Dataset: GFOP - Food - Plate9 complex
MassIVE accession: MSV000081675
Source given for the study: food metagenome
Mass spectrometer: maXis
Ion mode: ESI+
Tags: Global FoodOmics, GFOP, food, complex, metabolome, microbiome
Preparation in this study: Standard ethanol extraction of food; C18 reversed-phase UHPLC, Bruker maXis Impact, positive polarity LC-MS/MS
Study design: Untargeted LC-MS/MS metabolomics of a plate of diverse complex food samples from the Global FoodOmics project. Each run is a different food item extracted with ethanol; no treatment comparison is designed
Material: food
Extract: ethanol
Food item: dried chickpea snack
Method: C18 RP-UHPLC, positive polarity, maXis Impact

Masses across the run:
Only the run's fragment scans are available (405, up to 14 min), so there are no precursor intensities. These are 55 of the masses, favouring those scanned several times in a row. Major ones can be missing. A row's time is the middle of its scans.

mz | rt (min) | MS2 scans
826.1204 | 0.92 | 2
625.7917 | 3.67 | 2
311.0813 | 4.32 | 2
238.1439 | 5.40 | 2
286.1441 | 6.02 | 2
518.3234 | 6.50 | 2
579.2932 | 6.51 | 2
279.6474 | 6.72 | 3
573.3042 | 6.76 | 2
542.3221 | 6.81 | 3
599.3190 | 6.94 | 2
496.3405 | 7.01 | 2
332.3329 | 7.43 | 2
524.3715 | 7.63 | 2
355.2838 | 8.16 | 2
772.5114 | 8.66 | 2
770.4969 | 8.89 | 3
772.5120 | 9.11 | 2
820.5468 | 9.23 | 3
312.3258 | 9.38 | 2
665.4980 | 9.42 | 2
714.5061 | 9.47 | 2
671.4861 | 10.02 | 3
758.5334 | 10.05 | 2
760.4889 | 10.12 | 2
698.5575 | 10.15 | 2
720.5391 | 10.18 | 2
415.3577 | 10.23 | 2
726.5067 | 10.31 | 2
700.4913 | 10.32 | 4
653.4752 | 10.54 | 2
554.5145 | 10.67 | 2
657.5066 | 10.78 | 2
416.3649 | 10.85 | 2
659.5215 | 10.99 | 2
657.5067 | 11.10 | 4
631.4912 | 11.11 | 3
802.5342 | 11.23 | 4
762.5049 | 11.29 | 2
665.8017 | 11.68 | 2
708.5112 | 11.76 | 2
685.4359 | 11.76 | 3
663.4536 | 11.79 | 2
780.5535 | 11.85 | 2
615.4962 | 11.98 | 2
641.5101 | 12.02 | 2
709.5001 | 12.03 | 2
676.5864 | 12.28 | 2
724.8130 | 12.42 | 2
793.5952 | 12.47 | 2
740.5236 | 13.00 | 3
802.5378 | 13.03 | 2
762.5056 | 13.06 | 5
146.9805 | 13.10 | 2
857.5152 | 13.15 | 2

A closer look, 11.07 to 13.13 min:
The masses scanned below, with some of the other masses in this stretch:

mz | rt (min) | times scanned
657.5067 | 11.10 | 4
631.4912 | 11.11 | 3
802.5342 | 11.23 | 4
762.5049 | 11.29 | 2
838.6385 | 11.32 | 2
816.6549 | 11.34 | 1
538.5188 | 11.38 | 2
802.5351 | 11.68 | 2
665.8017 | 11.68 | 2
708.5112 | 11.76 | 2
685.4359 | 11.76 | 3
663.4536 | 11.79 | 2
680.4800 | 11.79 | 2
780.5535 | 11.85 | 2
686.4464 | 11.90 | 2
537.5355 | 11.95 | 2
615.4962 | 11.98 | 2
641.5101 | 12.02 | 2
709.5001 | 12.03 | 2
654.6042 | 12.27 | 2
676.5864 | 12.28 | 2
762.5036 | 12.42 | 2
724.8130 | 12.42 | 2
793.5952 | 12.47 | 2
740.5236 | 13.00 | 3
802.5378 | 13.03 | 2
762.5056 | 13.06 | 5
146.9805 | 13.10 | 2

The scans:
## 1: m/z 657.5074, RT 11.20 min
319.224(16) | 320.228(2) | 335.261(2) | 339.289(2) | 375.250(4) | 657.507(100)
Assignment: Best ion formula, uncertain: C39H70NaO6+.
Peak formulas, by exact mass: 657.507 = C39H70NaO6+ (precursor); 319.224 = C18H32NaO3+

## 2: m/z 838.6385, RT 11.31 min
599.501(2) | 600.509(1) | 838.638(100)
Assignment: Tentatively the lipid HexCer 40:1;O4 (C46H89NO10, [M+Na]+). This ion alone may not settle the call. Estimated probability 0.62.
Peak formulas, by exact mass: 838.638 = C46H89NNaO10+ (precursor); 599.501 = C37H68NaO4+

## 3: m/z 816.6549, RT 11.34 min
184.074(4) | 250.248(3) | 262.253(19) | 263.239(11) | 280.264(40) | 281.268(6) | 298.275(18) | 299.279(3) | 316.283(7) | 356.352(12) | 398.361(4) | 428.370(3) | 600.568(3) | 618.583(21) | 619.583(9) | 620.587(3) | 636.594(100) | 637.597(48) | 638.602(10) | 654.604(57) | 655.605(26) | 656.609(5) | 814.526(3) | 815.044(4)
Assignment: Elutes with scan 2, and the two masses fit one molecule, C46H89NO10, as [M+Na]+ there and [M+H]+ here. Tentatively the lipid HexCer 40:1;O4 (C46H89NO10, [M+H]+). Estimated probability 0.67.
Peak formulas, by exact mass: 654.604 = C40H80NO5+ (C6H10O5 lost); 636.594 = C40H78NO4+ (C6H12O6 lost); 619.583 = C44H75O+; 618.583 = C40H76NO3+ (C6H14O7 lost); 356.352 = C22H46NO2+; 298.275 = C18H36NO2+; 280.264 = C18H34NO+; 263.239 = C18H31O+; 262.253 = C18H32N+

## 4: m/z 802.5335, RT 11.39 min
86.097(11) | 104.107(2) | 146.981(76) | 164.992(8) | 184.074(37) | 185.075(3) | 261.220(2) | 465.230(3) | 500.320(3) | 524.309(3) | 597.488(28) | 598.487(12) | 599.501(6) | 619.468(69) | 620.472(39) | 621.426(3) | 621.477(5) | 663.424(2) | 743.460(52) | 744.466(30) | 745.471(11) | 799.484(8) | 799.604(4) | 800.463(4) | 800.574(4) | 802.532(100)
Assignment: Mass differences fit C3H9N to 743.460. Small ions: 86.097 C5H12N+.

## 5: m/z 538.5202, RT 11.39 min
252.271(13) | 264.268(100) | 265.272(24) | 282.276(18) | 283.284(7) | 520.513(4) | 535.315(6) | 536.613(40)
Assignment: Best ion formula, uncertain: C34H68NO3+. This spectrum alone may not be enough to confirm it.

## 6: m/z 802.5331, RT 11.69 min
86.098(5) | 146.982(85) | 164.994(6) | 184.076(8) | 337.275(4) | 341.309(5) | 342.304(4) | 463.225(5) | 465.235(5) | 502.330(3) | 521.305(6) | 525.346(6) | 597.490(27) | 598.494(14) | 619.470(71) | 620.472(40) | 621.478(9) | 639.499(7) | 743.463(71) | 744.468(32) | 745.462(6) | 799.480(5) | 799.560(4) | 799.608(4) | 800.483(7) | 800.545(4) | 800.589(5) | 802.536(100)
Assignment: Likely the lipid PC 36:5 (C44H78NO8P, [M+Na]+). A better scan would help confirm this. Estimated probability 0.90.
Peak formulas, by exact mass: 802.536 = C44H78NNaO8P+ (precursor); 743.463 = C41H69NaO8P+ (C3H9N lost); 598.494 = C33H70NNaO4P+; 521.305 = C29H46O6P+; 337.275 = C21H37O3+; 184.076 = C12H10NO+; 164.994 = C2H7NaO5P+; 146.982 = C2H5NaO4P+

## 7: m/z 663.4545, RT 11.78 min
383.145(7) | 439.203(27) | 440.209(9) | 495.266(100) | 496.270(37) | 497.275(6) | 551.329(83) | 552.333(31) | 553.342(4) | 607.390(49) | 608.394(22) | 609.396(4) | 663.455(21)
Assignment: Tris(2,4-di-tert-butylphenyl)phosphate, C42H63O4P, [M+H]+, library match (level 2). SMILES CC(C)(C)c1ccc(OP(=O)(Oc2ccc(C(C)(C)C)cc2C(C)(C)C)Oc2ccc(C(C)(C)C)cc2C(C)(C)C)c(C(C)(C)C)c1.
Peak formulas, by exact mass: 663.455 = C42H64O4P+ (precursor); 607.390 = C38H56O4P+ (C4H8 lost); 551.329 = C34H48O4P+ (C8H16 lost); 495.266 = C30H40O4P+ (C12H24 lost); 439.203 = C26H32O4P+

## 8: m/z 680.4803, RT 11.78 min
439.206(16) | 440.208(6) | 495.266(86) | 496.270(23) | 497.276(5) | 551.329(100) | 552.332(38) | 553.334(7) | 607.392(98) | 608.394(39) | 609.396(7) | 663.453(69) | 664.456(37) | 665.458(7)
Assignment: Appears at about the same time as scan 7, and the two masses fit one molecule, C42H63O4P, as [M+H]+ there and [M+NH4]+ here. [M+NH4]+ of C42H63O4P, probably Tris(2,4-di-tert-butylphenyl)phosphate, CC(C)(C)c1ccc(OP(=O)(Oc2ccc(C(C)(C)C)cc2C(C)(C)C)Oc2ccc(C(C)(C)C)cc2C(C)(C)C)c(C(C)(C)C)c1. Estimated probability 0.80. Likely class: Organic phosphoric acids and derivatives.
Peak formulas, by exact mass: 663.453 = C42H64O4P+ (NH3 lost); 607.392 = C38H56O4P+ (C4H11N lost); 551.329 = C34H48O4P+ (C8H19N lost); 495.266 = C30H40O4P+ (C12H27N lost); 439.206 = C26H32O4P+
Candidates for C42H63O4P [M+NH4]+, with the chance of each: 0.80 Tris(2,4-di-tert-butylphenyl)phosphate, CC(C)(C)c1ccc(OP(=O)(Oc2ccc(C(C)(C)C)cc2C(C)(C)C)Oc2ccc(C(C)(C)C)cc2C(C)(C)C)c(C(C)(C)C)c1; 0.20 none of these

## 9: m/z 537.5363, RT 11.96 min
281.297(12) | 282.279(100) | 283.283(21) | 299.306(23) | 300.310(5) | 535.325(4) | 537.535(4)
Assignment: [M+H]+ of C34H68N2O2; a weak lead is N-[2-(hexadecanoylamino)ethyl]hexadecanamide, CCCCCCCCCCCCCCCC(=O)NCCNC(=O)CCCCCCCCCCCCCCC or something close to it. Estimated probability 0.68. Likely class: Fatty Acyls.
Peak formulas, by exact mass: 537.535 = C34H69N2O2+ (precursor); 299.306 = C18H39N2O+; 282.279 = C18H36NO+; 281.297 = C18H37N2+

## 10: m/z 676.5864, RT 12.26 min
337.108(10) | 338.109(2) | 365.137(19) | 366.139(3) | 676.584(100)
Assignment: Composition C40H79NNaO5+; not identified further. This ion alone may not settle the call.

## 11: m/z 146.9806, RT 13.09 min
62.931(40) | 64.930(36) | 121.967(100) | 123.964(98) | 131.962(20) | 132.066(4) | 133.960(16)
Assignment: Likely inorganic or metal-containing ion. Estimated probability 0.80.

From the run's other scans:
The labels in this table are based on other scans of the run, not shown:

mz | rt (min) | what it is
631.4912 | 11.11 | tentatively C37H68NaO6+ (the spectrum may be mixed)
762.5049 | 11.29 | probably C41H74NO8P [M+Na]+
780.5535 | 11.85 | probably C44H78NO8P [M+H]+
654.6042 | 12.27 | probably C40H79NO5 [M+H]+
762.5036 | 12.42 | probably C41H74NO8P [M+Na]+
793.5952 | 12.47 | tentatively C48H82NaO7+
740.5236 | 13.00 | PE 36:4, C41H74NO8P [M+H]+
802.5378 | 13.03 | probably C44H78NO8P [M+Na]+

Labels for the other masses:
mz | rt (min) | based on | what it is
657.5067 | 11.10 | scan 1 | tentatively C39H70NaO6+
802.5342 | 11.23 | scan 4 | no label
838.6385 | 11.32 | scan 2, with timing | probably [M+Na]+ of the molecule that gives 816.6549 (tentatively HexCer 40:1;O4)
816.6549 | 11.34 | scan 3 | tentatively HexCer 40:1;O4, C46H89NO10 [M+H]+
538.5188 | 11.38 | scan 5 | tentatively C34H68NO3+
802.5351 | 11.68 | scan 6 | likely PC 36:5, C44H78NO8P [M+Na]+
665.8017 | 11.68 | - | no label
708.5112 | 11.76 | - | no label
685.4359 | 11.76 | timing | probably [M+Na]+ of the molecule that gives 663.4536 (putatively Tris(2,4-di-tert-butylphenyl)phosphate), usually a lab contaminant
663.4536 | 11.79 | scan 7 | putatively Tris(2,4-di-tert-butylphenyl)phosphate, C42H63O4P [M+H]+, usually a lab contaminant
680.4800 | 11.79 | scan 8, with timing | probably [M+NH4]+ of the molecule that gives 663.4536 (putatively Tris(2,4-di-tert-butylphenyl)phosphate), usually a lab contaminant
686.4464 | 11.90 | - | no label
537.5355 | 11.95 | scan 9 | tentatively N-[2-(hexadecanoylamino)ethyl]hexadecanamide or an isomer, C34H68N2O2 [M+H]+, usually a lab contaminant
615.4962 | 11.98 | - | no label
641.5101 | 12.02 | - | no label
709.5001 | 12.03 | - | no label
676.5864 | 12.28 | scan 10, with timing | probably [M+Na]+ of the molecule that gives 654.6042 (C40H79NO5)
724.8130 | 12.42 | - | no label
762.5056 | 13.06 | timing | probably [M+Na]+ of the molecule that gives 740.5236 (PE 36:4)
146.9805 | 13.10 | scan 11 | probably an inorganic or metal-containing ion

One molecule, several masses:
- At 11.34 min, 2 masses probably come from one molecule, tentatively HexCer 40:1;O4 (C46H89NO10): 816.6549 [M+H]+ and 838.6385 [M+Na]+.
- At 11.79 min, 3 masses probably come from one molecule, putatively Tris(2,4-di-tert-butylphenyl)phosphate (C42H63O4P), usually a lab contaminant: 663.4536 [M+H]+, 685.4359 [M+Na]+ and 680.4800 [M+NH4]+.
- At 12.27 min, 2 masses probably come from one molecule, C40H79NO5: 654.6042 [M+H]+ and 676.5864 [M+Na]+.
- At 13.00 min, 2 masses probably come from one molecule, PE 36:4 (C41H74NO8P): 740.5236 [M+H]+ and 762.5056 [M+Na]+.